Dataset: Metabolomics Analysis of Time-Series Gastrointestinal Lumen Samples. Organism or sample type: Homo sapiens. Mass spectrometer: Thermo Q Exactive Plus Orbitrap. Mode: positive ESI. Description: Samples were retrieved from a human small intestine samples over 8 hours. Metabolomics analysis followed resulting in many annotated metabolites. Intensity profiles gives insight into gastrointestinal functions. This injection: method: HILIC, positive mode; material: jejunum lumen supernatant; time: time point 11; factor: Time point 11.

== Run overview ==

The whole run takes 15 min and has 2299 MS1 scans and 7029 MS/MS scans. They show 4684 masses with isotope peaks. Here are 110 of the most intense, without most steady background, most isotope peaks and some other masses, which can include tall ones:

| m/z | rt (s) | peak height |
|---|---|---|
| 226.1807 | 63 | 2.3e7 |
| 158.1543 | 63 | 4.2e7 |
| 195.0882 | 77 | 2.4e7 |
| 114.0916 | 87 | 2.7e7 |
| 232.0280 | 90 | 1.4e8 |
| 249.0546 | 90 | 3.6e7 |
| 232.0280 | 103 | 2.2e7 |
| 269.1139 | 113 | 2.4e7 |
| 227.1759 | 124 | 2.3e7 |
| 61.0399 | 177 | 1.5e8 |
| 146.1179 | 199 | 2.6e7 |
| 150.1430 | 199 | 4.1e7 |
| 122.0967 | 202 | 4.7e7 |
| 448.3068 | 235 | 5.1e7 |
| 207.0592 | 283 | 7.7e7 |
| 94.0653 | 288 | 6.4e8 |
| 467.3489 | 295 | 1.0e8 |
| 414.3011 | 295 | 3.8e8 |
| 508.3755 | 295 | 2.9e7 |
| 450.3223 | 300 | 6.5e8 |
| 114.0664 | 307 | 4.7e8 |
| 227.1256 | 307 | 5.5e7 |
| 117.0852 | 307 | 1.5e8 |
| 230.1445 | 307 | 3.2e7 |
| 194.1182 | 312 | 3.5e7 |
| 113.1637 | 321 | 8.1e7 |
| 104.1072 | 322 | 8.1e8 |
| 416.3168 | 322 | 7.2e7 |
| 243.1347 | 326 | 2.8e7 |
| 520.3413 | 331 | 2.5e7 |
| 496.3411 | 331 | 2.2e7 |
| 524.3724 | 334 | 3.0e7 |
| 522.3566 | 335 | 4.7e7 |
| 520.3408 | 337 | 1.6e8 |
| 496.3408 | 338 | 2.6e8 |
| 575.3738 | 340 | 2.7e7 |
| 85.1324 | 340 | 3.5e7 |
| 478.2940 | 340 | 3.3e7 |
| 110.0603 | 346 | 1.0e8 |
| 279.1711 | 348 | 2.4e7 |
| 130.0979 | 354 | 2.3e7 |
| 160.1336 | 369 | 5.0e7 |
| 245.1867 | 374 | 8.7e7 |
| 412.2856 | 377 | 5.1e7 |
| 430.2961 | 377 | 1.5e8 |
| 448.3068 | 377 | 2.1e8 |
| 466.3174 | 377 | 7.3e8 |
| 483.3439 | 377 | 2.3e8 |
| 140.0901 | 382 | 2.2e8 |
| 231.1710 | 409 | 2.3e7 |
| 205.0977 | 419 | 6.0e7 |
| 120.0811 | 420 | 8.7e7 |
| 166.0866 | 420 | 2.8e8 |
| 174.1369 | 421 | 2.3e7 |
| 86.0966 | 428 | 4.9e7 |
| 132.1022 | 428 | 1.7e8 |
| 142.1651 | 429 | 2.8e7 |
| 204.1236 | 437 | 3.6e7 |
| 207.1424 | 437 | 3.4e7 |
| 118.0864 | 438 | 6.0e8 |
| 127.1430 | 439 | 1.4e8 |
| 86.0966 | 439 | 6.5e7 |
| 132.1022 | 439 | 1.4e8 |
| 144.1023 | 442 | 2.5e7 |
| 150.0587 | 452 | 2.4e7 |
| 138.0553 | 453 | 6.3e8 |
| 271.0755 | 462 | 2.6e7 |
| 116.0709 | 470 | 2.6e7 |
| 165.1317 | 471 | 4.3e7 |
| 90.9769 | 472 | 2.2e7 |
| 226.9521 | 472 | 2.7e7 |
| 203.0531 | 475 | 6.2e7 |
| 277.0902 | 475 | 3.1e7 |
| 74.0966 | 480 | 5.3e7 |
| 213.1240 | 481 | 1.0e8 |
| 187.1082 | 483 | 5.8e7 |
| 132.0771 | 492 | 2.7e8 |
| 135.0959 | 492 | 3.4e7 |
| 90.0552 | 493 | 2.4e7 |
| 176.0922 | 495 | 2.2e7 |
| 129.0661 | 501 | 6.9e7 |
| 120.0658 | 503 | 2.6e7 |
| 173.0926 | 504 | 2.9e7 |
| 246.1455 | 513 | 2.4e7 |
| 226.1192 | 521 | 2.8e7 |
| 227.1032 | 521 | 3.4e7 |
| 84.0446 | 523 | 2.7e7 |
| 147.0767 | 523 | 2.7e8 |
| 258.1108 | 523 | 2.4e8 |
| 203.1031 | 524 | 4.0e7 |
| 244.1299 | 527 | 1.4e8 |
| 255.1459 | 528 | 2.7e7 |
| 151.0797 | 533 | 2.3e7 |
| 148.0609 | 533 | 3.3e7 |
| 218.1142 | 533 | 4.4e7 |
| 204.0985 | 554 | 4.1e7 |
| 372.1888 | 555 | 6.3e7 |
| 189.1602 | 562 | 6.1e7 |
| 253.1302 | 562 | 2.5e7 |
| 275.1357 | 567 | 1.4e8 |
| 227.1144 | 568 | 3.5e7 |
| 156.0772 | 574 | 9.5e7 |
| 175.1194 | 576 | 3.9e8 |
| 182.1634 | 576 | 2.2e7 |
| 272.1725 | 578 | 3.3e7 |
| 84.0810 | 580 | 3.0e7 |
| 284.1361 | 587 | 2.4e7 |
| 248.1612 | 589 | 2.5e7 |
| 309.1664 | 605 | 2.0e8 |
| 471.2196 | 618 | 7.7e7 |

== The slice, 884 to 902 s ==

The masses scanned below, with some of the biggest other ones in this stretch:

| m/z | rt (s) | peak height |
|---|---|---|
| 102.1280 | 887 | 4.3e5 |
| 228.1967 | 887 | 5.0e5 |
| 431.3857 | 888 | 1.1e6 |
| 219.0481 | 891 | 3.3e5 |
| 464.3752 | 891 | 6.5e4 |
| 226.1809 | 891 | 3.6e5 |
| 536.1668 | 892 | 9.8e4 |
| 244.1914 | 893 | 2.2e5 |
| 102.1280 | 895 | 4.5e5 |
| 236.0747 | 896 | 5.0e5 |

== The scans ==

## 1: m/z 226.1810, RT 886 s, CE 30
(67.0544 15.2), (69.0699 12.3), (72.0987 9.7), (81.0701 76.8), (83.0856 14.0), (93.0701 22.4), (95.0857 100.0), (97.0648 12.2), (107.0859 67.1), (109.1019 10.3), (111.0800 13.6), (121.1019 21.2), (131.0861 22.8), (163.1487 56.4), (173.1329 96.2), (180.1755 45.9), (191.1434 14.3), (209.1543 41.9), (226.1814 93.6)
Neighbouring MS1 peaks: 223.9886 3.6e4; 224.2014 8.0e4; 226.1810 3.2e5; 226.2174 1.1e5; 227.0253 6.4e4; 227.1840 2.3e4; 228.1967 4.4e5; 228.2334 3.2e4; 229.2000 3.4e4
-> Composition C13H24NO2+; not identified further.
Peaks: m/z 67.0544 C5H7+; m/z 69.0699 C5H9+; m/z 81.0701 C6H9+; m/z 83.0856 C6H11+; m/z 93.0701 C7H9+; m/z 95.0857 C7H11+; m/z 97.0648 C6H9O+; m/z 107.0859 C8H11+; m/z 109.1019 C8H13+; m/z 111.0800 C7H11O+; m/z 121.1019 C9H13+; m/z 131.0861 C10H11+; m/z 163.1487 C12H19+ (loss of CH5NO2); m/z 173.1329 C13H17+ (loss of 2 H2O + NH3); m/z 180.1755 C12H22N+ (loss of CH2O2); m/z 191.1434 C13H19O+ (loss of H2O + NH3); m/z 209.1543 C13H21O2+ (loss of NH3); m/z 226.1814 C13H24NO2+ precursor

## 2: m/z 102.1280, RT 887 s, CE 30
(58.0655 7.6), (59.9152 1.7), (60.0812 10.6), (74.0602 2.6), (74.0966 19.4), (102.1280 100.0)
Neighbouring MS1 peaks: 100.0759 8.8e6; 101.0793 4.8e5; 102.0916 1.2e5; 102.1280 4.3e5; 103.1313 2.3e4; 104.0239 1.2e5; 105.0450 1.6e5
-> Composition C6H16N+; not identified further.
Peaks: m/z 58.0655 C3H8N+ (loss of C3H8); m/z 60.0812 C3H10N+ (loss of C3H6); m/z 74.0966 C4H12N+ (loss of C2H4); m/z 102.1280 C6H16N+ precursor

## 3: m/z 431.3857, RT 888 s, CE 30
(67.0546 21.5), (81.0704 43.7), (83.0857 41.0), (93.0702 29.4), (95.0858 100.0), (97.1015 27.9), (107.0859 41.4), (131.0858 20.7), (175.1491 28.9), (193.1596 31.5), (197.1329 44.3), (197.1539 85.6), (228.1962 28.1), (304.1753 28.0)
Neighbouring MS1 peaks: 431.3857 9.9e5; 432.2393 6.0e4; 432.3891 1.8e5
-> The ion is best explained as C24H51N2O4+.
Peaks: m/z 67.0546 C5H7+; m/z 81.0704 C6H9+; m/z 83.0857 C6H11+; m/z 93.0702 C7H9+; m/z 95.0858 C7H11+; m/z 97.1015 C7H13+; m/z 107.0859 C8H11+; m/z 131.0858 C10H11+; m/z 175.1491 C13H19+; m/z 193.1596 C13H21O+; m/z 197.1329 C15H17+; m/z 197.1539 C12H21O2+; m/z 228.1962 C13H26NO2+

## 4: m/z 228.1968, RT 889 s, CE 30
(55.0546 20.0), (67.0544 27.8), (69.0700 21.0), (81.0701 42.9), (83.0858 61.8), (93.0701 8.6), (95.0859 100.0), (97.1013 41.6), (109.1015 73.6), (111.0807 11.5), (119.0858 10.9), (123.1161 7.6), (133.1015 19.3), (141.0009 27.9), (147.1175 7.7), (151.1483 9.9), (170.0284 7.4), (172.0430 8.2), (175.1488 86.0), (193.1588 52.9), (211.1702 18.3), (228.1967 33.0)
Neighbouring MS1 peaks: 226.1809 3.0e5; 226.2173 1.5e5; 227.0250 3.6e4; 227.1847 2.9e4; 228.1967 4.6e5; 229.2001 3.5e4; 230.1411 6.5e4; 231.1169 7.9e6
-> Composition C13H26NO2+; not identified further.
Peaks: m/z 55.0546 C4H7+; m/z 67.0544 C5H7+; m/z 69.0700 C5H9+; m/z 81.0701 C6H9+; m/z 83.0858 C6H11+; m/z 93.0701 C7H9+; m/z 95.0859 C7H11+; m/z 97.1013 C7H13+; m/z 109.1015 C8H13+; m/z 111.0807 C7H11O+; m/z 119.0858 C9H11+; m/z 123.1161 C9H15+; m/z 133.1015 C10H13+; m/z 147.1175 C11H15+; m/z 151.1483 C11H19+ (loss of C2H7NO2); m/z 175.1488 C13H19+ (loss of 2 H2O + NH3); m/z 193.1588 C13H21O+ (loss of H2O + NH3); m/z 211.1702 C13H23O2+ (loss of NH3); m/z 228.1967 C13H26NO2+ precursor

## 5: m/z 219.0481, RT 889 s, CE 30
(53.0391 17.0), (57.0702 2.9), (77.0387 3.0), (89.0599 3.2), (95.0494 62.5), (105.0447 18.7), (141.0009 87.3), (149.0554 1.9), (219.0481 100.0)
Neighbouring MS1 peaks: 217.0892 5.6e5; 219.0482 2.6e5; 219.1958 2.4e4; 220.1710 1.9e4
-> Ion C12H11O2S+, likely [M+H]+ of C12H10O2S; structure open.
Ranked candidates for C12H10O2S [M+H]+: Diphenylsulfone, O=S(=O)(c1ccccc1)c1ccccc1 (0.47); not listed (0.53)
Peaks: m/z 53.0391 C4H5+; m/z 95.0494 C6H7O+; m/z 141.0009 C6H5O2S+ (loss of C6H6); m/z 219.0481 C12H11O2S+ precursor

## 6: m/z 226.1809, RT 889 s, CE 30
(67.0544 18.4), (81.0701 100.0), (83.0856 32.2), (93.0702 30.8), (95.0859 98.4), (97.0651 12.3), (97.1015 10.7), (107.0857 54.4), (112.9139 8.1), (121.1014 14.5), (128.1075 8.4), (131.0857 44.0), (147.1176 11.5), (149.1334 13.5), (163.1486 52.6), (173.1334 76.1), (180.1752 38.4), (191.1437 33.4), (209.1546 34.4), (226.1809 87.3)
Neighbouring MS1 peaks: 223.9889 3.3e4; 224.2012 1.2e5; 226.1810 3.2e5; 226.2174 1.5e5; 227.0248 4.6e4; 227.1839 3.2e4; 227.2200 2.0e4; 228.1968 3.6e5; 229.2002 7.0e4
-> Composition C13H24NO2+; not identified further.
Peaks: m/z 67.0544 C5H7+; m/z 81.0701 C6H9+; m/z 83.0856 C6H11+; m/z 93.0702 C7H9+; m/z 95.0859 C7H11+; m/z 97.0651 C6H9O+; m/z 97.1015 C7H13+; m/z 107.0857 C8H11+; m/z 121.1014 C9H13+; m/z 128.1075 C7H14NO+ (loss of C6H10O); m/z 131.0857 C10H11+; m/z 147.1176 C11H15+; m/z 149.1334 C11H17+ (loss of C2H7NO2); m/z 163.1486 C12H19+ (loss of CH5NO2); m/z 173.1334 C13H17+ (loss of 2 H2O + NH3); m/z 180.1752 C12H22N+ (loss of CH2O2); m/z 191.1437 C13H19O+ (loss of H2O + NH3); m/z 209.1546 C13H21O2+ (loss of NH3); m/z 226.1809 C13H24NO2+ precursor

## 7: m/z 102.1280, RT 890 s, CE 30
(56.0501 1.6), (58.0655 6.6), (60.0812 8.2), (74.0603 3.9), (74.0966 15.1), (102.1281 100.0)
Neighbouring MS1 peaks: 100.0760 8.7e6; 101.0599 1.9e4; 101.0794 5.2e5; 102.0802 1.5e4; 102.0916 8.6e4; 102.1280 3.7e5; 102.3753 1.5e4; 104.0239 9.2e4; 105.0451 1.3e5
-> Composition C6H16N+; not identified further.
Peaks: m/z 58.0655 C3H8N+ (loss of C3H8); m/z 60.0812 C3H10N+ (loss of C3H6); m/z 74.0966 C4H12N+ (loss of C2H4); m/z 102.1281 C6H16N+ precursor

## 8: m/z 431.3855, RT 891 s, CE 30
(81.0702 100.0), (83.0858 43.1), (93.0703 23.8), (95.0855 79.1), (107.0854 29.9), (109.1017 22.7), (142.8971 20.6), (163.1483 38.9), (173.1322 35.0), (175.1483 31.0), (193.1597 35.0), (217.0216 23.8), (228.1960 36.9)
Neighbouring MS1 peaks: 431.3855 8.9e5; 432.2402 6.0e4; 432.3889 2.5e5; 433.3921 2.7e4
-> Formula only (level 4): ion C24H51N2O4+; adduct uncertain.
Peaks: m/z 81.0702 C6H9+; m/z 83.0858 C6H11+; m/z 93.0703 C7H9+; m/z 95.0855 C7H11+; m/z 107.0854 C8H11+; m/z 109.1017 C8H13+; m/z 163.1483 C12H19+; m/z 173.1322 C13H17+; m/z 175.1483 C13H19+; m/z 193.1597 C13H21O+; m/z 228.1960 C13H26NO2+

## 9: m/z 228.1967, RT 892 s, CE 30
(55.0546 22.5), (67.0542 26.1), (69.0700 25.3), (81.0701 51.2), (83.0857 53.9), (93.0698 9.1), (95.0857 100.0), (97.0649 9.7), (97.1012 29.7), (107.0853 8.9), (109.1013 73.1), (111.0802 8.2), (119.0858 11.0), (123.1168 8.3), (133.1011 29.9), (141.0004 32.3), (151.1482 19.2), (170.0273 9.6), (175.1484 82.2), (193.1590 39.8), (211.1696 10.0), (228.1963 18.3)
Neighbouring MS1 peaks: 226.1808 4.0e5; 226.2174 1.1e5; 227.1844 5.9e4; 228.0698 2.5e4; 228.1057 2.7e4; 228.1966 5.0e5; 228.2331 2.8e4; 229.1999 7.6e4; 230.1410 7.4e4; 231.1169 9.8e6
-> Composition C13H26NO2+; not identified further.
Peaks: m/z 55.0546 C4H7+; m/z 67.0542 C5H7+; m/z 69.0700 C5H9+; m/z 81.0701 C6H9+; m/z 83.0857 C6H11+; m/z 93.0698 C7H9+; m/z 95.0857 C7H11+; m/z 97.0649 C6H9O+; m/z 97.1012 C7H13+; m/z 107.0853 C8H11+; m/z 109.1013 C8H13+; m/z 111.0802 C7H11O+; m/z 119.0858 C9H11+; m/z 123.1168 C9H15+; m/z 133.1011 C10H13+; m/z 151.1482 C11H19+ (loss of C2H7NO2); m/z 175.1484 C13H19+ (loss of 2 H2O + NH3); m/z 193.1590 C13H21O+ (loss of H2O + NH3); m/z 211.1696 C13H23O2+ (loss of NH3); m/z 228.1963 C13H26NO2+ precursor

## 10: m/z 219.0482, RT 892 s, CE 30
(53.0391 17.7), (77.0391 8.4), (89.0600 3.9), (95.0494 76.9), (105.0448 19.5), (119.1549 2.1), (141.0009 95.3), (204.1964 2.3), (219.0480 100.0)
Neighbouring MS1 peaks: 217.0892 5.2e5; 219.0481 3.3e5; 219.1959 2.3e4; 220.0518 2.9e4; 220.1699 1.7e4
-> Ion C12H11O2S+, likely [M+H]+ of C12H10O2S; structure open.
Ranked candidates for C12H10O2S [M+H]+: Diphenylsulfone, O=S(=O)(c1ccccc1)c1ccccc1 (0.47); not listed (0.53)
Peaks: m/z 53.0391 C4H5+; m/z 77.0391 C6H5+; m/z 95.0494 C6H7O+; m/z 141.0009 C6H5O2S+ (loss of C6H6); m/z 219.0480 C12H11O2S+ precursor

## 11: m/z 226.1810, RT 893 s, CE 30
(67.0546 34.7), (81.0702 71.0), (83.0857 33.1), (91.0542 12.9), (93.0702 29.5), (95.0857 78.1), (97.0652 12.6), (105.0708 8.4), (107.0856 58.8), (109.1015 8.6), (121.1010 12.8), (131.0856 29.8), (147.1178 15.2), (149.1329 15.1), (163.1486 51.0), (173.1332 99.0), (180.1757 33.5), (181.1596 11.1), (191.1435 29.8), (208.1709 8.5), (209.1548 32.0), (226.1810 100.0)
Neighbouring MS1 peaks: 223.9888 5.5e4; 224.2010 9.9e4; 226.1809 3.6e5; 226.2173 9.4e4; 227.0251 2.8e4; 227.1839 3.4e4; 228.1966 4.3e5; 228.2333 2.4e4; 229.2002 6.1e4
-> Composition C13H24NO2+; not identified further.
Peaks: m/z 67.0546 C5H7+; m/z 81.0702 C6H9+; m/z 83.0857 C6H11+; m/z 91.0542 C7H7+; m/z 93.0702 C7H9+; m/z 95.0857 C7H11+; m/z 97.0652 C6H9O+; m/z 105.0708 C8H9+; m/z 107.0856 C8H11+; m/z 109.1015 C8H13+; m/z 121.1010 C9H13+; m/z 131.0856 C10H11+; m/z 147.1178 C11H15+; m/z 149.1329 C11H17+ (loss of C2H7NO2); m/z 163.1486 C12H19+ (loss of CH5NO2); m/z 173.1332 C13H17+ (loss of 2 H2O + NH3); m/z 180.1757 C12H22N+ (loss of CH2O2); m/z 181.1596 C12H21O+ (loss of CH3NO); m/z 191.1435 C13H19O+ (loss of H2O + NH3); m/z 208.1709 C13H22NO+ (loss of H2O); m/z 209.1548 C13H21O2+ (loss of NH3); m/z 226.1810 C13H24NO2+ precursor

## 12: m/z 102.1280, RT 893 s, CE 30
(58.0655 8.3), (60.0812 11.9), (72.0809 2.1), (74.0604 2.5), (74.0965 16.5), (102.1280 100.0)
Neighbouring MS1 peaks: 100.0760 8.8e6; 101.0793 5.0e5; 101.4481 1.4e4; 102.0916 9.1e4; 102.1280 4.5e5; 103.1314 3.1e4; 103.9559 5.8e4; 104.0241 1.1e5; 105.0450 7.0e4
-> Composition C6H16N+; not identified further.
Peaks: m/z 58.0655 C3H8N+ (loss of C3H8); m/z 60.0812 C3H10N+ (loss of C3H6); m/z 72.0809 C4H10N+ (loss of C2H6); m/z 74.0965 C4H12N+ (loss of C2H4); m/z 102.1280 C6H16N+ precursor

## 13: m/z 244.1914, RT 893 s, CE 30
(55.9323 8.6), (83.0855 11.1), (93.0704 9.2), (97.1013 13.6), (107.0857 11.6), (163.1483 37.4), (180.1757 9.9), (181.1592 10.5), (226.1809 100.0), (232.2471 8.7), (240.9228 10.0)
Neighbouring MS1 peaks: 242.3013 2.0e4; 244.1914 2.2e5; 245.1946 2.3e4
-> Ion C13H26NO3+, likely [M+H]+ of C13H25NO3; structure open.
Ranked candidates for C13H25NO3 [M+H]+: 12-formamidododecanoic acid, O=CNCCCCCCCCCCCC(=O)O (0.16); N-Undecanoylglycine, CCCCCCCCCCC(=O)NCC(=O)O (0.09); 13-amino-13-oxotridecanoic acid, NC(=O)CCCCCCCCCCCC(=O)O (in silico) (0.03); not listed (0.72)
Peaks: m/z 83.0855 C6H11+; m/z 93.0704 C7H9+; m/z 97.1013 C7H13+; m/z 107.0857 C8H11+; m/z 163.1483 C12H19+; m/z 180.1757 C12H22N+ (loss of CH2O2 + H2O); m/z 181.1592 C12H21O+ (loss of CH5NO2); m/z 226.1809 C13H24NO2+ (loss of H2O)

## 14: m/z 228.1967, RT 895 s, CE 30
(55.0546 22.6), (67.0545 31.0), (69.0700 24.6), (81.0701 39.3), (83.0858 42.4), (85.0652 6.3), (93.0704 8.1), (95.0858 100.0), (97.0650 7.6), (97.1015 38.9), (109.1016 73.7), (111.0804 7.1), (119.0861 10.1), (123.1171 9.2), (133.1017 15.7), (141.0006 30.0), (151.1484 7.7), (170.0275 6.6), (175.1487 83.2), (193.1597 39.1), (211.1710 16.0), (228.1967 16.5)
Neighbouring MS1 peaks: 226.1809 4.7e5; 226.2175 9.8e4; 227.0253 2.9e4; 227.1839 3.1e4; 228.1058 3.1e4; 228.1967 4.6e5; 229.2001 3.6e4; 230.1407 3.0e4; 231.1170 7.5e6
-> Composition C13H26NO2+; not identified further. Class: Fatty Acyls.
Peaks: m/z 55.0546 C4H7+; m/z 67.0545 C5H7+; m/z 69.0700 C5H9+; m/z 81.0701 C6H9+; m/z 83.0858 C6H11+; m/z 85.0652 C5H9O+; m/z 93.0704 C7H9+; m/z 95.0858 C7H11+; m/z 97.0650 C6H9O+; m/z 97.1015 C7H13+; m/z 109.1016 C8H13+; m/z 111.0804 C7H11O+; m/z 119.0861 C9H11+; m/z 123.1171 C9H15+; m/z 133.1017 C10H13+; m/z 151.1484 C11H19+ (loss of C2H7NO2); m/z 175.1487 C13H19+ (loss of 2 H2O + NH3); m/z 193.1597 C13H21O+ (loss of H2O + NH3); m/z 228.1967 C13H26NO2+ precursor

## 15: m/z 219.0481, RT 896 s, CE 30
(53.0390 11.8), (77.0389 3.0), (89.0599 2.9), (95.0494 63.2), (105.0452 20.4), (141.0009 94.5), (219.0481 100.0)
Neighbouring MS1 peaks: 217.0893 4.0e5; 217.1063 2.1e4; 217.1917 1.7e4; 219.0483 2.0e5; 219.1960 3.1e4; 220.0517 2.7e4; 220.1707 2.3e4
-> Composition C12H11O2S+; not identified further.
Peaks: m/z 53.0390 C4H5+; m/z 95.0494 C6H7O+; m/z 141.0009 C6H5O2S+ (loss of C6H6); m/z 219.0481 C12H11O2S+ precursor

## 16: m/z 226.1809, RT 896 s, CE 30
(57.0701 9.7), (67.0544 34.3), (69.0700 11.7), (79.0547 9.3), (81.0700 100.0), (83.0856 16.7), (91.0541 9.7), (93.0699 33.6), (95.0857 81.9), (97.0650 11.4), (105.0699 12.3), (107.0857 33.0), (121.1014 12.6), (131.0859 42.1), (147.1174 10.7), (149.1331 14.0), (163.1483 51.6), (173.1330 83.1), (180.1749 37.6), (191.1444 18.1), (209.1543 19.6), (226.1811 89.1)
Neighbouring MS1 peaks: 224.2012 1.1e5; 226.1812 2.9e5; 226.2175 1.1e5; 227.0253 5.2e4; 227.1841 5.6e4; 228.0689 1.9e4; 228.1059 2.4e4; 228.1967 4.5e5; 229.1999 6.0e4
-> Composition C13H24NO2+; not identified further.
Peaks: m/z 57.0701 C4H9+; m/z 67.0544 C5H7+; m/z 69.0700 C5H9+; m/z 79.0547 C6H7+; m/z 81.0700 C6H9+; m/z 83.0856 C6H11+; m/z 91.0541 C7H7+; m/z 93.0699 C7H9+; m/z 95.0857 C7H11+; m/z 97.0650 C6H9O+; m/z 105.0699 C8H9+; m/z 107.0857 C8H11+; m/z 121.1014 C9H13+; m/z 131.0859 C10H11+; m/z 147.1174 C11H15+; m/z 149.1331 C11H17+ (loss of C2H7NO2); m/z 163.1483 C12H19+ (loss of CH5NO2); m/z 173.1330 C13H17+ (loss of 2 H2O + NH3); m/z 180.1749 C12H22N+ (loss of CH2O2); m/z 191.1444 C13H19O+ (loss of H2O + NH3); m/z 209.1543 C13H21O2+ (loss of NH3); m/z 226.1811 C13H24NO2+ precursor

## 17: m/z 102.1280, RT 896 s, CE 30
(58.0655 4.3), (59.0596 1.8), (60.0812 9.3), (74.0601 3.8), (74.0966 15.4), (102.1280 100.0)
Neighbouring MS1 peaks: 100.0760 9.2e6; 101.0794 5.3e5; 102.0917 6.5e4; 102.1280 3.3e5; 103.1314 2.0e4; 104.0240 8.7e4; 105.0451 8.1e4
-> Composition C6H16N+; not identified further.
Peaks: m/z 58.0655 C3H8N+ (loss of C3H8); m/z 60.0812 C3H10N+ (loss of C3H6); m/z 74.0966 C4H12N+ (loss of C2H4); m/z 102.1280 C6H16N+ precursor

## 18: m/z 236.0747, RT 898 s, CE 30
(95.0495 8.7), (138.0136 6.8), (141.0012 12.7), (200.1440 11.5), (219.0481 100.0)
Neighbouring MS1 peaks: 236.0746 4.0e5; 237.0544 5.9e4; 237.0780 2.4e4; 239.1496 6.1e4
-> [M+NH4]+ of C12H10O2S: Diphenylsulfone, O=S(=O)(c1ccccc1)c1ccccc1. Class: Benzene and substituted derivatives.
Ranked candidates for C12H10O2S [M+NH4]+: Diphenylsulfone, O=S(=O)(c1ccccc1)c1ccccc1 (0.95); not listed (0.05)
Peaks: m/z 95.0495 C6H7O+; m/z 141.0012 C6H5O2S+ (piece *S(=O)(=O)c1ccccc1); m/z 219.0481 C12H11O2S+ (loss of NH3)

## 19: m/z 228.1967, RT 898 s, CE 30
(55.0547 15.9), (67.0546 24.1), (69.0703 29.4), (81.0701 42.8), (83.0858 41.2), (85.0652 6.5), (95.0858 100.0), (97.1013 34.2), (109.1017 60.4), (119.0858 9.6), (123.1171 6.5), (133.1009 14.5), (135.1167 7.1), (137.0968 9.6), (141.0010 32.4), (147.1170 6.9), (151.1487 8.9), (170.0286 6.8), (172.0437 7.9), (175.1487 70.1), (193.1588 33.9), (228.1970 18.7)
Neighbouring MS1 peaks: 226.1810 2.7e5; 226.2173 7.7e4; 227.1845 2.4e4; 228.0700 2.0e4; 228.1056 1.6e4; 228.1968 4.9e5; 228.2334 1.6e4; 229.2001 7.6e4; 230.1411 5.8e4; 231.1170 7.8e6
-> Composition C13H26NO2+; not identified further.
Peaks: m/z 55.0547 C4H7+; m/z 67.0546 C5H7+; m/z 69.0703 C5H9+; m/z 81.0701 C6H9+; m/z 83.0858 C6H11+; m/z 85.0652 C5H9O+; m/z 95.0858 C7H11+; m/z 97.1013 C7H13+; m/z 109.1017 C8H13+; m/z 119.0858 C9H11+; m/z 123.1171 C9H15+; m/z 133.1009 C10H13+; m/z 135.1167 C10H15+; m/z 147.1170 C11H15+; m/z 151.1487 C11H19+ (loss of C2H7NO2); m/z 175.1487 C13H19+ (loss of 2 H2O + NH3); m/z 193.1588 C13H21O+ (loss of H2O + NH3); m/z 228.1970 C13H26NO2+ precursor

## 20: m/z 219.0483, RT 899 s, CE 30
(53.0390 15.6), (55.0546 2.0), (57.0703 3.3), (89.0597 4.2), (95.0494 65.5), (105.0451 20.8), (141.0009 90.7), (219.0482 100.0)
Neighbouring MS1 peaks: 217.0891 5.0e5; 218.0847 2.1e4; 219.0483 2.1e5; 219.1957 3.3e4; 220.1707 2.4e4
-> Ion C12H11O2S+, likely [M+H]+ of C12H10O2S; structure open.
Ranked candidates for C12H10O2S [M+H]+: Diphenylsulfone, O=S(=O)(c1ccccc1)c1ccccc1 (0.47); not listed (0.53)
Peaks: m/z 53.0390 C4H5+; m/z 95.0494 C6H7O+; m/z 141.0009 C6H5O2S+ (loss of C6H6); m/z 219.0482 C12H11O2S+ precursor

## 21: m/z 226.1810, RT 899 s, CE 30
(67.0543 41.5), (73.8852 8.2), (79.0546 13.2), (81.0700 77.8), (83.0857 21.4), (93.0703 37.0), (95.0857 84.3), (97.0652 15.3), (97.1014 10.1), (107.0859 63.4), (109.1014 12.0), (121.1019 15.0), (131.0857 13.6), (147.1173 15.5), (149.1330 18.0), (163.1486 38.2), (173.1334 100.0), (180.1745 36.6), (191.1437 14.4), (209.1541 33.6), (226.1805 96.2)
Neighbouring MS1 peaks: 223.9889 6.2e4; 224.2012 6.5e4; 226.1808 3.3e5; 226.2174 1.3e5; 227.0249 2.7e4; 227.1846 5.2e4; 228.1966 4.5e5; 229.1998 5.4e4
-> Composition C13H24NO2+; not identified further.
Peaks: m/z 67.0543 C5H7+; m/z 79.0546 C6H7+; m/z 81.0700 C6H9+; m/z 83.0857 C6H11+; m/z 93.0703 C7H9+; m/z 95.0857 C7H11+; m/z 97.0652 C6H9O+; m/z 97.1014 C7H13+; m/z 107.0859 C8H11+; m/z 109.1014 C8H13+; m/z 121.1019 C9H13+; m/z 131.0857 C10H11+; m/z 147.1173 C11H15+; m/z 149.1330 C11H17+ (loss of C2H7NO2); m/z 163.1486 C12H19+ (loss of CH5NO2); m/z 173.1334 C13H17+ (loss of 2 H2O + NH3); m/z 180.1745 C12H22N+ (loss of CH2O2); m/z 191.1437 C13H19O+ (loss of H2O + NH3); m/z 209.1541 C13H21O2+ (loss of NH3); m/z 226.1805 C13H24NO2+ precursor

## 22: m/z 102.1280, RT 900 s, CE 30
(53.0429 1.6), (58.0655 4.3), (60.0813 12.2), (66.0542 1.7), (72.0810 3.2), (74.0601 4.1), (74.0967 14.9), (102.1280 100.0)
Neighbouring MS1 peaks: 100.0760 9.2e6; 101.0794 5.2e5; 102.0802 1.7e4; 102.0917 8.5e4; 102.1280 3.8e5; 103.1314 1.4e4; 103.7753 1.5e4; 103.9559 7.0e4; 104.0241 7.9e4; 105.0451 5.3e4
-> Composition C6H16N+; not identified further.
Peaks: m/z 58.0655 C3H8N+ (loss of C3H8); m/z 60.0813 C3H10N+ (loss of C3H6); m/z 72.0810 C4H10N+ (loss of C2H6); m/z 74.0967 C4H12N+ (loss of C2H4); m/z 102.1280 C6H16N+ precursor

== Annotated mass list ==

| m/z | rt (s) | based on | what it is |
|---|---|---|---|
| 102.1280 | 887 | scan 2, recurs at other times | C6H16N+ (perhaps background, or a peak's tail) |
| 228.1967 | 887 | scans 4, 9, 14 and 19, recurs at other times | C13H26NO2+ (perhaps background, or a peak's tail) |
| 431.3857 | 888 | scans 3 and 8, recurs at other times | C24H51N2O4+ (perhaps background, or a peak's tail) |
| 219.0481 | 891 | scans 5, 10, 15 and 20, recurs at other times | probably C12H10O2S [M+H]+ (perhaps background, or a peak's tail) |
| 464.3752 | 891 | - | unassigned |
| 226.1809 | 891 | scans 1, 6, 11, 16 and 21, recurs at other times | C13H24NO2+ (perhaps background, or a peak's tail) |
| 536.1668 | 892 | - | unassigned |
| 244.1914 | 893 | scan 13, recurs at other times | probably C13H25NO3 [M+H]+ (perhaps background, or a peak's tail) |
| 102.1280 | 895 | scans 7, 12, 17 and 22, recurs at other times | C6H16N+ (perhaps background, or a peak's tail) |
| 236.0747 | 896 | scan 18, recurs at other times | Diphenylsulfone, C12H10O2S [M+NH4]+, usually a lab contaminant (perhaps background, or a peak's tail) |